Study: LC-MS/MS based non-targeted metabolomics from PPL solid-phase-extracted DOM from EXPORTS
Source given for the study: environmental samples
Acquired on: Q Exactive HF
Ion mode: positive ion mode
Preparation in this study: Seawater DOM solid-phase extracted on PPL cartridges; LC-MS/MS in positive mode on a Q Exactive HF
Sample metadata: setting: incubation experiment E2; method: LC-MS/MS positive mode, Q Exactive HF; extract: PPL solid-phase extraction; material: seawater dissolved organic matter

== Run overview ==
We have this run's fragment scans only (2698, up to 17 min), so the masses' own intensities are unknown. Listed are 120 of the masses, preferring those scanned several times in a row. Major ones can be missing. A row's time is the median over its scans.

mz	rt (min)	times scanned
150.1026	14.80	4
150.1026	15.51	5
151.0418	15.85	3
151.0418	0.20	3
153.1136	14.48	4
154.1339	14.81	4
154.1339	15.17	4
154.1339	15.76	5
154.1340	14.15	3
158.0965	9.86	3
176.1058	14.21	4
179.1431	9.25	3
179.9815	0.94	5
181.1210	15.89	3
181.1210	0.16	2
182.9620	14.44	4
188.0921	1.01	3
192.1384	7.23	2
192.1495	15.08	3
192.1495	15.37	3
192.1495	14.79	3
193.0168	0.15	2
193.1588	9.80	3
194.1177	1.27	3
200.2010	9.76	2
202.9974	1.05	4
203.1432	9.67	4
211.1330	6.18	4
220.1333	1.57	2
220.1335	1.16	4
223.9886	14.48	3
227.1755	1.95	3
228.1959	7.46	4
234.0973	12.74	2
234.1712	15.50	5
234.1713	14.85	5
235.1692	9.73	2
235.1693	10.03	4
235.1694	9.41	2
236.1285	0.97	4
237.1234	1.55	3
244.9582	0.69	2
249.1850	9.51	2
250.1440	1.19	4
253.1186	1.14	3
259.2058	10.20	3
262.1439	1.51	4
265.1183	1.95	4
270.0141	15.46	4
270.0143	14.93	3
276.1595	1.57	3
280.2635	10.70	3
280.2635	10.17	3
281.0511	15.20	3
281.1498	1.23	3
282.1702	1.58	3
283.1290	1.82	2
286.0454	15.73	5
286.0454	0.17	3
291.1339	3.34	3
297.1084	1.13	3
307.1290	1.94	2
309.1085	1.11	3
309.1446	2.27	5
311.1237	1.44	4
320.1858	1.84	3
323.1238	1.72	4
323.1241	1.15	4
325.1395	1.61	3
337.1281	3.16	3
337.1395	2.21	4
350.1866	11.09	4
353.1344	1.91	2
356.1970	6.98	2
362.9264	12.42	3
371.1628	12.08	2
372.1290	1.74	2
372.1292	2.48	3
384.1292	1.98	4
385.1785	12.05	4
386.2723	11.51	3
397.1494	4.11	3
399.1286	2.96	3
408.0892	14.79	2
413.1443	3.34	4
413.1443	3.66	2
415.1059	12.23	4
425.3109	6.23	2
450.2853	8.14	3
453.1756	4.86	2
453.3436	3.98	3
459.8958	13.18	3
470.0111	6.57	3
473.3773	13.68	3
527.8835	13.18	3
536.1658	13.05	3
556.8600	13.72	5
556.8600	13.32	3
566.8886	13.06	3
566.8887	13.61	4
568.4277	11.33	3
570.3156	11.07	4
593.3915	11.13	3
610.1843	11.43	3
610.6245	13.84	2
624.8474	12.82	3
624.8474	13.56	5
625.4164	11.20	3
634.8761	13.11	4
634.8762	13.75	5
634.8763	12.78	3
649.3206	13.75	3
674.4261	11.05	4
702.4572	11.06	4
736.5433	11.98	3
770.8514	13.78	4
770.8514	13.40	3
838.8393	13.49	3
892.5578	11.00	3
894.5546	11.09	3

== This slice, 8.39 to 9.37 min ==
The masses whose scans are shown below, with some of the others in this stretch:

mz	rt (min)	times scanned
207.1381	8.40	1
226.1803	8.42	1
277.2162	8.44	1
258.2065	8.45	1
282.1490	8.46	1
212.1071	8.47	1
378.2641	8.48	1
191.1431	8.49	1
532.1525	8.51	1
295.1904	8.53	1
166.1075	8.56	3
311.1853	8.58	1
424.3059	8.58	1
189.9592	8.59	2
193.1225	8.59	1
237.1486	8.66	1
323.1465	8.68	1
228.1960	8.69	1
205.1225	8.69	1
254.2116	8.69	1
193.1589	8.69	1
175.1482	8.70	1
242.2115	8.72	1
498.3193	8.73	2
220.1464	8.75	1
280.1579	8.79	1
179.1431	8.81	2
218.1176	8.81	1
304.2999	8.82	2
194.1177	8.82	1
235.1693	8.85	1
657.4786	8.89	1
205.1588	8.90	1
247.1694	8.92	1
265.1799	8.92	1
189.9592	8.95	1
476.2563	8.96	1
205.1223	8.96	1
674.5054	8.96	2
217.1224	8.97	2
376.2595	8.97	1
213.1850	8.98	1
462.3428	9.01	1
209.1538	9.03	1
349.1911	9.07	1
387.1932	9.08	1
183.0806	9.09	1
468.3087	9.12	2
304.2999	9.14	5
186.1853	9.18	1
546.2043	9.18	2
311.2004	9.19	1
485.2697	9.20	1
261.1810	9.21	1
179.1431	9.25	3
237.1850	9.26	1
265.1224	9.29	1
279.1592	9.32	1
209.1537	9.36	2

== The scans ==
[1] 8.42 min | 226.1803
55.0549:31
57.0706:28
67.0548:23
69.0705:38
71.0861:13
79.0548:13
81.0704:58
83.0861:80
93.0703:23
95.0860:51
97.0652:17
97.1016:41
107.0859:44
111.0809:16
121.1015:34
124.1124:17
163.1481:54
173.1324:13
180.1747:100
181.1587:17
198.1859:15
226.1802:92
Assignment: Composition C13H24NO2+; not identified further. (p = 1.00).
Ranked candidates: 13-amino-13-oxotridecanoic acid, NC(=O)CCCCCCCCCCCC(=O)O as [M+H-H2O]+ (in silico) (9%); azacyclotetradecane-2,14-dione, O=C1CCCCCCCCCCCC(=O)N1 as [M+H]+ (3%); 12-(methylamino)-12-oxododecanoic acid, CNC(=O)CCCCCCCCCCC(=O)O as [M+H-H2O]+ (3%); none of these (85%)
Peak formulas, by exact mass: m/z 226.1802 C13H24NO2+ precursor; m/z 198.1859 C12H24NO+ (CO lost); m/z 181.1587 C12H21O+ (CH3NO lost); m/z 180.1747 C12H22N+ (CH2O2 lost); m/z 173.1324 C13H17+ (2 H2O + NH3 lost); m/z 163.1481 C12H19+ (CH5NO2 lost); m/z 124.1124 C8H14N+; m/z 121.1015 C9H13+; m/z 111.0809 C7H11O+; m/z 107.0859 C8H11+; m/z 97.1016 C7H13+; m/z 97.0652 C6H9O+; m/z 95.0860 C7H11+; m/z 93.0703 C7H9+; m/z 83.0861 C6H11+; m/z 81.0704 C6H9+; m/z 79.0548 C6H7+; m/z 71.0861 C5H11+; m/z 69.0705 C5H9+; m/z 67.0548 C5H7+; m/z 57.0706 C4H9+; m/z 55.0549 C4H7+

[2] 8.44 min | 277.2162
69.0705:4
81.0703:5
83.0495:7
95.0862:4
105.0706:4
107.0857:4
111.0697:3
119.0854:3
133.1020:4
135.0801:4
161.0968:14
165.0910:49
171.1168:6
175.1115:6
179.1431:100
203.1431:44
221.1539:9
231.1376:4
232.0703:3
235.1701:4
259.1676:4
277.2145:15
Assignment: Composition C18H29O2+; not identified further. (p = 0.98).
Peak formulas, by exact mass: m/z 277.2145 C18H29O2+ precursor; m/z 235.1701 C15H23O2+ (C3H6 lost); m/z 221.1539 C14H21O2+ (C4H8 lost); m/z 203.1431 C14H19O+ (C4H10O lost); m/z 179.1431 C12H19O+ (C6H10O lost); m/z 175.1115 C12H15O+; m/z 165.0910 C10H13O2+; m/z 161.0968 C11H13O+; m/z 133.1020 C10H13+; m/z 105.0706 C8H9+; m/z 95.0862 C7H11+; m/z 83.0495 C5H7O+; m/z 81.0703 C6H9+; m/z 69.0705 C5H9+

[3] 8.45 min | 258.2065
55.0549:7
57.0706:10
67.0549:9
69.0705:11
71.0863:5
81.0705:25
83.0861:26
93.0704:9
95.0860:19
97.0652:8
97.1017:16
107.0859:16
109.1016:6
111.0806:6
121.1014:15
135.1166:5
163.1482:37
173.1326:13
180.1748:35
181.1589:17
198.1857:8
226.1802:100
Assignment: Ion C14H28NO3+, likely [M+H]+ of C14H27NO3; structure open. (p = 0.98). Likely class: Fatty Acyls.
Ranked candidates for C14H27NO3 [M+H]+: COC(=O)CCCCCCCCCCCC(N)=O (in silico) (9%); 14-amino-14-oxotetradecanoic acid, NC(=O)CCCCCCCCCCCCC(=O)O (in silico) (3%); none of these (88%)
Peak formulas, by exact mass: m/z 226.1802 C13H24NO2+ (CH4O lost); m/z 198.1857 C12H24NO+ (C2H4O2 lost); m/z 181.1589 C12H21O+ (C2H7NO2 lost); m/z 180.1748 C12H22N+ (C2H6O3 lost); m/z 173.1326 C13H17+; m/z 163.1482 C12H19+; m/z 135.1166 C10H15+; m/z 121.1014 C9H13+; m/z 111.0806 C7H11O+; m/z 109.1016 C8H13+; m/z 107.0859 C8H11+; m/z 97.1017 C7H13+; m/z 97.0652 C6H9O+; m/z 95.0860 C7H11+; m/z 93.0704 C7H9+; m/z 83.0861 C6H11+; m/z 81.0705 C6H9+; m/z 71.0863 C5H11+; m/z 69.0705 C5H9+; m/z 67.0549 C5H7+; m/z 57.0706 C4H9+; m/z 55.0549 C4H7+

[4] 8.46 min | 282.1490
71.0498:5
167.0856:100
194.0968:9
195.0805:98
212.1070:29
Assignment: Ion C18H20NO2+, likely [M+H]+ of C18H19NO2; structure open. (p = 0.97).
Ranked candidates for C18H19NO2 [M+H]+: CCCC(=O)NC(C(=O)c1ccccc1)c1ccccc1 (in silico) (7%); 2-methyl-N-(2-oxo-1,2-diphenylethyl)propanamide, CC(C)C(=O)NC(C(=O)c1ccccc1)c1ccccc1 (5%); none of these (88%)
Peak formulas, by exact mass: m/z 212.1070 C14H14NO+ (C4H6O lost); m/z 195.0805 C14H11O+ (C4H9NO lost); m/z 194.0968 C14H12N+ (C4H8O2 lost); m/z 167.0856 C13H11+; m/z 71.0498 C4H7O+

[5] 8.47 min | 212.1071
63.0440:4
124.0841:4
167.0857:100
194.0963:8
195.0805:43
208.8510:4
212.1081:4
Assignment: Composition C14H14NO+; not identified further. (p = 0.98).
Peak formulas, by exact mass: m/z 212.1081 C14H14NO+ precursor; m/z 195.0805 C14H11O+ (NH3 lost); m/z 194.0963 C14H12N+ (H2O lost); m/z 167.0857 C13H11+ (CH3NO lost)

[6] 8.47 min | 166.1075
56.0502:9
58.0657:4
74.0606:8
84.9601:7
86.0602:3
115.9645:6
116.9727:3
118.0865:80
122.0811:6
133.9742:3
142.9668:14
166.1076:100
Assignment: Composition C6H16NO4+; not identified further. (p = 0.93).
Ranked candidates for C6H15NO4 [M+H]+: 2-hydroxy-N,N-bis(2-hydroxyethyl)ethanamine oxide, [O-][N+](CCO)(CCO)CCO (48%); none of these (52%)
Peak formulas, by exact mass: m/z 166.1076 C6H16NO4+ precursor; m/z 122.0811 C4H12NO3+ (C2H4O lost); m/z 118.0865 C5H12NO2+ (CH4O2 lost); m/z 74.0606 C3H8NO+ (C3H8O3 lost); m/z 58.0657 C3H8N+; m/z 56.0502 C3H6N+

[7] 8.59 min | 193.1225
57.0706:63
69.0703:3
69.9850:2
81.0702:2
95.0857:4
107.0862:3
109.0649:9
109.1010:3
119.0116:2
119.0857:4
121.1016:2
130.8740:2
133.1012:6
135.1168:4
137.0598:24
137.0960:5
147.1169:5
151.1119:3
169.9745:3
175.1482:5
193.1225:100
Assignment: Ion C12H17O2+, likely [M+H]+ of C12H16O2; structure open. (p = 0.93). Likely class: Benzene and substituted derivatives.
Ranked candidates for C12H16O2 [M+H]+: 3-tert-butyl-4-methoxybenzaldehyde, COc1ccc(C=O)cc1C(C)(C)C (10%); 5-tert-butyl-2-methoxybenzaldehyde, COc1ccc(C(C)(C)C)cc1C=O (5%); none of these (85%)
Peak formulas, by exact mass: m/z 193.1225 C12H17O2+ precursor; m/z 151.1119 C10H15O+ (C2H2O lost); m/z 147.1169 C11H15+ (CH2O2 lost); m/z 137.0960 C9H13O+ (C3H4O lost); m/z 137.0598 C8H9O2+ (C4H8 lost); m/z 135.1168 C10H15+ (C2H2O2 lost); m/z 133.1012 C10H13+ (C2H4O2 lost); m/z 119.0857 C9H11+ (C3H6O2 lost); m/z 109.1010 C8H13+ (C4H4O2 lost); m/z 109.0649 C7H9O+ (C5H8O lost); m/z 107.0862 C8H11+ (C4H6O2 lost); m/z 95.0857 C7H11+ (C5H6O2 lost); m/z 69.0703 C5H9+; m/z 57.0706 C4H9+

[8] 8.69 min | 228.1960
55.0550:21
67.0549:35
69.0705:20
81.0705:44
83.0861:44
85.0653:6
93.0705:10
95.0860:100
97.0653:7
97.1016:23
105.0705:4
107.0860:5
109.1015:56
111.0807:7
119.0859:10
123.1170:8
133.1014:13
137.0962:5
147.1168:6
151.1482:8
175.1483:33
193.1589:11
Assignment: Composition C13H26NO2+; not identified further. (p = 1.00). Likely class: Fatty Acyls.
Peak formulas, by exact mass: m/z 193.1589 C13H21O+ (H2O + NH3 lost); m/z 175.1483 C13H19+ (2 H2O + NH3 lost); m/z 151.1482 C11H19+ (C2H7NO2 lost); m/z 147.1168 C11H15+; m/z 133.1014 C10H13+; m/z 123.1170 C9H15+; m/z 119.0859 C9H11+; m/z 111.0807 C7H11O+; m/z 109.1015 C8H13+; m/z 107.0860 C8H11+; m/z 105.0705 C8H9+; m/z 97.1016 C7H13+; m/z 97.0653 C6H9O+; m/z 95.0860 C7H11+; m/z 93.0705 C7H9+; m/z 85.0653 C5H9O+; m/z 83.0861 C6H11+; m/z 81.0705 C6H9+; m/z 69.0705 C5H9+; m/z 67.0549 C5H7+; m/z 55.0550 C4H7+

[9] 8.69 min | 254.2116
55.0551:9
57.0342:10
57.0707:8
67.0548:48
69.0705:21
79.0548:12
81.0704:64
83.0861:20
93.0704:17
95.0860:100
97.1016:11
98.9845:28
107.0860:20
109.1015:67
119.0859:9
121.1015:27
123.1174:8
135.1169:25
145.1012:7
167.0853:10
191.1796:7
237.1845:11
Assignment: Composition C15H28NO2+; not identified further. (p = 1.00).
Peak formulas, by exact mass: m/z 191.1796 C14H23+ (CH5NO2 lost); m/z 135.1169 C10H15+; m/z 123.1174 C9H15+; m/z 121.1015 C9H13+; m/z 119.0859 C9H11+; m/z 109.1015 C8H13+; m/z 107.0860 C8H11+; m/z 97.1016 C7H13+; m/z 95.0860 C7H11+; m/z 93.0704 C7H9+; m/z 83.0861 C6H11+; m/z 81.0704 C6H9+; m/z 79.0548 C6H7+; m/z 69.0705 C5H9+; m/z 67.0548 C5H7+; m/z 57.0707 C4H9+; m/z 57.0342 C3H5O+; m/z 55.0551 C4H7+

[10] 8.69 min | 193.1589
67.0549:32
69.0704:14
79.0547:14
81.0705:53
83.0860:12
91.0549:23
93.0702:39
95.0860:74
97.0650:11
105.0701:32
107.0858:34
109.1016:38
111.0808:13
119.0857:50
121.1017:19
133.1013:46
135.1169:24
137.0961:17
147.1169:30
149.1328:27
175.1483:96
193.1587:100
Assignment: Level 3: related to the [M+H-2H2O]+ ion of 12-Hydroxy lauric acid, O=C(O)CCCCCCCCCCCO, with +C (+12.0000 Da). (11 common, 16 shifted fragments) Ion formula C13H21O+.
Peak formulas, by exact mass: m/z 193.1587 C13H21O+ precursor; m/z 175.1483 C13H19+ (H2O lost); m/z 149.1328 C11H17+ (C2H4O lost); m/z 147.1169 C11H15+ (C2H6O lost); m/z 137.0961 C9H13O+ (C4H8 lost); m/z 135.1169 C10H15+ (C3H6O lost); m/z 133.1013 C10H13+ (C3H8O lost); m/z 121.1017 C9H13+ (C4H8O lost); m/z 119.0857 C9H11+ (C4H10O lost); m/z 111.0808 C7H11O+ (C6H10 lost); m/z 109.1016 C8H13+ (C5H8O lost); m/z 107.0858 C8H11+ (C5H10O lost); m/z 105.0701 C8H9+ (C5H12O lost); m/z 97.0650 C6H9O+ (C7H12 lost); m/z 95.0860 C7H11+ (C6H10O lost); m/z 93.0702 C7H9+; m/z 91.0549 C7H7+; m/z 83.0860 C6H11+; m/z 81.0705 C6H9+; m/z 79.0547 C6H7+; m/z 69.0704 C5H9+; m/z 67.0549 C5H7+

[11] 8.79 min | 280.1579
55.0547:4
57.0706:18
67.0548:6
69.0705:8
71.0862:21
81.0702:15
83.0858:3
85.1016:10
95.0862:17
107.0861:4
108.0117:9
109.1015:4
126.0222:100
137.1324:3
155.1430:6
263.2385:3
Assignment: Ion C12H26NO4S+, likely [M+H]+ of C12H25NO4S; structure open. (p = 0.97). Likely class: Fatty Acyls.
Peak formulas, by exact mass: m/z 155.1430 C10H19O+; m/z 126.0222 C2H8NO3S+; m/z 109.1015 C8H13+; m/z 108.0117 C2H6NO2S+; m/z 95.0862 C7H11+; m/z 85.1016 C6H13+; m/z 81.0702 C6H9+; m/z 71.0862 C5H11+; m/z 69.0705 C5H9+; m/z 67.0548 C5H7+; m/z 57.0706 C4H9+

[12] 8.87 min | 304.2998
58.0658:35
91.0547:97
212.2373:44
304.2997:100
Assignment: [M]+ of C21H38N: Benzododecinium, CCCCCCCCCCCC[N+](C)(C)Cc1ccccc1, or an isomer much like it. (p = 0.97). Likely class: Benzene and substituted derivatives.
Peak formulas, by exact mass: m/z 304.2997 C21H38N+ precursor; m/z 212.2373 C14H30N+ (C7H8 lost); m/z 91.0547 C7H7+; m/z 58.0658 C3H8N+

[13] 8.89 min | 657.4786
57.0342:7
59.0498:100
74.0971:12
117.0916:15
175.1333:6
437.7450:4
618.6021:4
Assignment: Best structure, with high confidence: PPG (11), CC(O)COC(C)COC(C)COC(C)COC(C)COC(C)COC(C)COC(C)COC(C)COC(C)COC(C)CO (C33H68O12, [M+H]+). (p = 0.96). Likely class: Organooxygen compounds.
Ranked candidates for C33H68O12 [M+H]+: PPG (11), CC(O)COC(C)COC(C)COC(C)COC(C)COC(C)COC(C)COC(C)COC(C)COC(C)COC(C)CO (96%); none of these (4%)
Peak formulas, by exact mass: m/z 175.1333 C9H19O3+; m/z 117.0916 C6H13O2+; m/z 59.0498 C3H7O+; m/z 57.0342 C3H5O+

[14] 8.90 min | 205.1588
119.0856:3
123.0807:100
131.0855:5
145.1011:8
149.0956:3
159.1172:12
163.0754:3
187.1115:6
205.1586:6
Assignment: Composition C14H21O+; not identified further. (p = 1.00).
Peak formulas, by exact mass: m/z 205.1586 C14H21O+ precursor; m/z 159.1172 C12H15+ (C2H6O lost); m/z 145.1011 C11H13+ (C3H8O lost); m/z 131.0855 C10H11+ (C4H10O lost); m/z 123.0807 C8H11O+ (C6H10 lost)

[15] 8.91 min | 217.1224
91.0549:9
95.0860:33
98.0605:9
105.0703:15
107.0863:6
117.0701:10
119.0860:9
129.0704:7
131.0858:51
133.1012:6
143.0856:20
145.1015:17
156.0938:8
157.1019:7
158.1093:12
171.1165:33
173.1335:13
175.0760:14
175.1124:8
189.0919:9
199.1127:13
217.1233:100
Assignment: Composition C14H17O2+; not identified further. (p = 1.00).
Peak formulas, by exact mass: m/z 217.1233 C14H17O2+ precursor; m/z 199.1127 C14H15O+ (H2O lost); m/z 189.0919 C12H13O2+ (C2H4 lost); m/z 175.1124 C12H15O+ (C2H2O lost); m/z 175.0760 C11H11O2+ (C3H6 lost); m/z 173.1335 C13H17+ (CO2 lost); m/z 171.1165 C13H15+ (CH2O2 lost); m/z 158.1093 C12H14+•; m/z 157.1019 C12H13+ (C2H4O2 lost); m/z 156.0938 C12H12+•; m/z 145.1015 C11H13+ (C3H4O2 lost); m/z 143.0856 C11H11+ (C3H6O2 lost); m/z 133.1012 C10H13+ (C4H4O2 lost); m/z 131.0858 C10H11+ (C4H6O2 lost); m/z 129.0704 C10H9+ (C4H8O2 lost); m/z 119.0860 C9H11+ (C5H6O2 lost); m/z 117.0701 C9H9+; m/z 107.0863 C8H11+; m/z 105.0703 C8H9+; m/z 95.0860 C7H11+; m/z 91.0549 C7H7+

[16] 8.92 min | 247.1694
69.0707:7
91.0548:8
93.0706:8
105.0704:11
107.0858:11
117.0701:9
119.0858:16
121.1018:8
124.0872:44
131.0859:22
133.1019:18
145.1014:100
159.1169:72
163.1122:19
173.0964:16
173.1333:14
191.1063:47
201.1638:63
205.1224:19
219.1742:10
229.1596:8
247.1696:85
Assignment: Composition C16H23O2+; not identified further. (p = 1.00).
Peak formulas, by exact mass: m/z 247.1696 C16H23O2+ precursor; m/z 229.1596 C16H21O+ (H2O lost); m/z 219.1742 C15H23O+ (CO lost); m/z 205.1224 C13H17O2+ (C3H6 lost); m/z 201.1638 C15H21+ (CH2O2 lost); m/z 191.1063 C12H15O2+ (C4H8 lost); m/z 173.1333 C13H17+ (C3H6O2 lost); m/z 173.0964 C12H13O+ (C4H10O lost); m/z 163.1122 C11H15O+ (C5H8O lost); m/z 159.1169 C12H15+ (C4H8O2 lost); m/z 145.1014 C11H13+; m/z 133.1019 C10H13+; m/z 131.0859 C10H11+; m/z 121.1018 C9H13+; m/z 119.0858 C9H11+; m/z 117.0701 C9H9+; m/z 107.0858 C8H11+; m/z 105.0704 C8H9+; m/z 93.0706 C7H9+; m/z 91.0548 C7H7+; m/z 69.0707 C5H9+

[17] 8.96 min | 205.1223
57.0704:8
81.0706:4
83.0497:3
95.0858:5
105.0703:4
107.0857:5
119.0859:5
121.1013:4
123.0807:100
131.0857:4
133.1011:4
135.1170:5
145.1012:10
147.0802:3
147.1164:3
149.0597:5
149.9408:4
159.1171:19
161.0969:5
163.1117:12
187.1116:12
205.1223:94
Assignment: Composition C13H17O2+; not identified further. (p = 1.00).
Peak formulas, by exact mass: m/z 205.1223 C13H17O2+ precursor; m/z 187.1116 C13H15O+ (H2O lost); m/z 163.1117 C11H15O+ (C2H2O lost); m/z 161.0969 C11H13O+ (C2H4O lost); m/z 159.1171 C12H15+ (CH2O2 lost); m/z 149.0597 C9H9O2+ (C4H8 lost); m/z 145.1012 C11H13+ (C2H4O2 lost); m/z 135.1170 C10H15+ (C3H2O2 lost); m/z 131.0857 C10H11+ (C3H6O2 lost); m/z 123.0807 C8H11O+ (C5H6O lost); m/z 121.1013 C9H13+ (C4H4O2 lost); m/z 119.0859 C9H11+ (C4H6O2 lost); m/z 107.0857 C8H11+ (C5H6O2 lost); m/z 95.0858 C7H11+; m/z 81.0706 C6H9+; m/z 57.0704 C4H9+

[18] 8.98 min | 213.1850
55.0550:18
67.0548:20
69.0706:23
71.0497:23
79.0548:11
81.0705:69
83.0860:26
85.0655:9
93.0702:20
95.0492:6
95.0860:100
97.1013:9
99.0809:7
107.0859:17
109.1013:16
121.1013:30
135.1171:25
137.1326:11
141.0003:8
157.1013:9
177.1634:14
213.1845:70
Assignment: Ion C13H25O2+, likely [M+H]+ of C13H24O2; structure open. (p = 0.90).
Peak formulas, by exact mass: m/z 213.1845 C13H25O2+ precursor; m/z 177.1634 C13H21+ (2 H2O lost); m/z 137.1326 C10H17+ (C3H8O2 lost); m/z 135.1171 C10H15+; m/z 109.1013 C8H13+; m/z 107.0859 C8H11+; m/z 99.0809 C6H11O+; m/z 97.1013 C7H13+; m/z 95.0860 C7H11+; m/z 95.0492 C6H7O+; m/z 93.0702 C7H9+; m/z 85.0655 C5H9O+; m/z 83.0860 C6H11+; m/z 81.0705 C6H9+; m/z 79.0548 C6H7+; m/z 71.0497 C4H7O+; m/z 69.0706 C5H9+; m/z 67.0548 C5H7+; m/z 55.0550 C4H7+

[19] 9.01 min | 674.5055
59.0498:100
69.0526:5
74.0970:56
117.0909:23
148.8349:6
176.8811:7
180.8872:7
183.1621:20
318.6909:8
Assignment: Comes out with scan 13, and together they fit one molecule, C33H68O12, as [M+H]+ there and [M+NH4]+ here. The ion is then C33H72NO12+.
Peak formulas, by exact mass: m/z 117.0909 C6H13O2+; m/z 59.0498 C3H7O+

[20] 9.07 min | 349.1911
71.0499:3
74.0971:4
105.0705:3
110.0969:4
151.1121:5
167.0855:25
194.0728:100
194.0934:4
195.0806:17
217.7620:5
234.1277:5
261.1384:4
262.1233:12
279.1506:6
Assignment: Composition C22H25N2O2+; not identified further. (p = 0.98).
Peak formulas, by exact mass: m/z 279.1506 C18H19N2O+ (C4H6O lost); m/z 262.1233 C18H16NO+ (C4H9NO lost); m/z 234.1277 C17H16N+; m/z 195.0806 C14H11O+; m/z 194.0728 C14H10O+•; m/z 167.0855 C13H11+; m/z 151.1121 C10H15O+

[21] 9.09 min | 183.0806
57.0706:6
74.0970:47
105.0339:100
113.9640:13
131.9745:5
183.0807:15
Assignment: Best structure, with high confidence: Benzophenone, O=C(c1ccccc1)c1ccccc1 (C13H10O, [M+H]+). (p = 0.96). Likely class: Benzene and substituted derivatives.
Ranked candidates for C13H10O [M+H]+: Benzophenone, O=C(c1ccccc1)c1ccccc1 (96%); none of these (4%)
Peak formulas, by exact mass: m/z 183.0807 C13H11O+ precursor; m/z 105.0339 C7H5O+ benzoyl

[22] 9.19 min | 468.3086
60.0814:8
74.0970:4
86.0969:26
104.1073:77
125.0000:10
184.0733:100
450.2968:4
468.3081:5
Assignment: lysophosphatidylcholine; LPC 14:0; C22H46NO7P; [M+H]+.
Peak formulas, by exact mass: m/z 468.3081 C22H47NO7P+ precursor; m/z 184.0733 C5H15NO4P+; m/z 125.0000 C2H6O4P+; m/z 104.1073 C5H14NO+; m/z 86.0969 C5H12N+; m/z 60.0814 C3H10N+

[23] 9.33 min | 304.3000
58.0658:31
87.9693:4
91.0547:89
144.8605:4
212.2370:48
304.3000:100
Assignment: [M]+ of C21H38N: Benzododecinium, CCCCCCCCCCCC[N+](C)(C)Cc1ccccc1, or an isomer much like it. (p = 0.97). Likely class: Benzene and substituted derivatives.
Peak formulas, by exact mass: m/z 304.3000 C21H38N+ precursor; m/z 91.0547 C7H7+; m/z 58.0658 C3H8N+

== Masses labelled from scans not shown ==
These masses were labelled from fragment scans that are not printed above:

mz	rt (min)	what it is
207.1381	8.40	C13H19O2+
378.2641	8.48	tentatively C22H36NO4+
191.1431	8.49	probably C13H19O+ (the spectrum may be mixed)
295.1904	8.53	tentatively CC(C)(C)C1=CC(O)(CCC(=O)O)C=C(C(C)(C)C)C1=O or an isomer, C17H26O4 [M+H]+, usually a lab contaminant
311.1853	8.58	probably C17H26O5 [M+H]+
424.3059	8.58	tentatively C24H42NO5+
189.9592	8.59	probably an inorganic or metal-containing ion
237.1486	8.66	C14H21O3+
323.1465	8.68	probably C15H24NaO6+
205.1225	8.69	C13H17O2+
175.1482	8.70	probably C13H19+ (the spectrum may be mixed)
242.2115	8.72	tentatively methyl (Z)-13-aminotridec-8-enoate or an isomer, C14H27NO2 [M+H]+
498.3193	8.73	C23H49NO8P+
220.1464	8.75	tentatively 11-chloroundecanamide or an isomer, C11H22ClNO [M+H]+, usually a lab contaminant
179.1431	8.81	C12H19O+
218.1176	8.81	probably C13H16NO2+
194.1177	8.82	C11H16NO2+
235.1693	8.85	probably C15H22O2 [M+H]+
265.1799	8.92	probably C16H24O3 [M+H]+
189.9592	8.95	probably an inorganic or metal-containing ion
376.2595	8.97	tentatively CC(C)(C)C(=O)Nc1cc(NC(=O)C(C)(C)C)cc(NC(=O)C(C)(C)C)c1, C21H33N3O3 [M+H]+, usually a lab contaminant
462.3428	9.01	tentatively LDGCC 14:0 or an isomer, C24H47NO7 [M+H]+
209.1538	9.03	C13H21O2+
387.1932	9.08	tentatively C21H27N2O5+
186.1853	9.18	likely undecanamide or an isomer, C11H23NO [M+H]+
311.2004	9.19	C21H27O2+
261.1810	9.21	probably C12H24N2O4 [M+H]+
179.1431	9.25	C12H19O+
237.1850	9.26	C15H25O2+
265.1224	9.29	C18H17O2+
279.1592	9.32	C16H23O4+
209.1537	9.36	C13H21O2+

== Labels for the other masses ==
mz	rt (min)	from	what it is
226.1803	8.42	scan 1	C13H24NO2+
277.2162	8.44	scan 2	C18H29O2+
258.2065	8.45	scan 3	probably C14H27NO3 [M+H]+
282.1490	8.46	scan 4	probably C18H19NO2 [M+H]+
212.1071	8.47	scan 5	C14H14NO+
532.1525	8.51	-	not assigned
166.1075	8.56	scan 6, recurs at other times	C6H16NO4+ (perhaps background, or a peak's tail)
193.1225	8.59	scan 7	probably C12H16O2 [M+H]+
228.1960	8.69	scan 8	C13H26NO2+
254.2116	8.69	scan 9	C15H28NO2+
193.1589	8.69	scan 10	C13H21O+
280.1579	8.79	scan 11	probably C12H25NO4S [M+H]+
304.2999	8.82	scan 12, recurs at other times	Benzododecinium or an isomer, C21H38N [M]+, usually a lab contaminant (perhaps background, or a peak's tail)
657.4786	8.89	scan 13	PPG (11), C33H68O12 [M+H]+, usually a lab contaminant
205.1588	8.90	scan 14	C14H21O+
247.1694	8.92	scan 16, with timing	probably [M+H-H2O]+ of the molecule that gives 265.1799 (C16H24O3)
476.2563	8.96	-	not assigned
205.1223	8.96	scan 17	C13H17O2+
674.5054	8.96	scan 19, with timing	probably [M+NH4]+ of the molecule that gives 657.4786 (PPG (11)), usually a lab contaminant
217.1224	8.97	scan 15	C14H17O2+
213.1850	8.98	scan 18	probably C13H24O2 [M+H]+
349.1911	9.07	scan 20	C22H25N2O2+
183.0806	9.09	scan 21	Benzophenone, C13H10O [M+H]+, usually a lab contaminant
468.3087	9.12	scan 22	LPC 14:0, C22H46NO7P [M+H]+
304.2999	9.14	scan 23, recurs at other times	Benzododecinium or an isomer, C21H38N [M]+, usually a lab contaminant (perhaps background, or a peak's tail)
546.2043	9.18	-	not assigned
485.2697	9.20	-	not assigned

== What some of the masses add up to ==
- At 8.89 min, 2 masses probably come from one molecule, PPG (11) (C33H68O12), usually a lab contaminant: 657.4786 [M+H]+ and 674.5054 [M+NH4]+.
- At 8.92 min, 2 masses probably come from one molecule, C16H24O3: 265.1799 [M+H]+ and 247.1694 [M+H-H2O]+.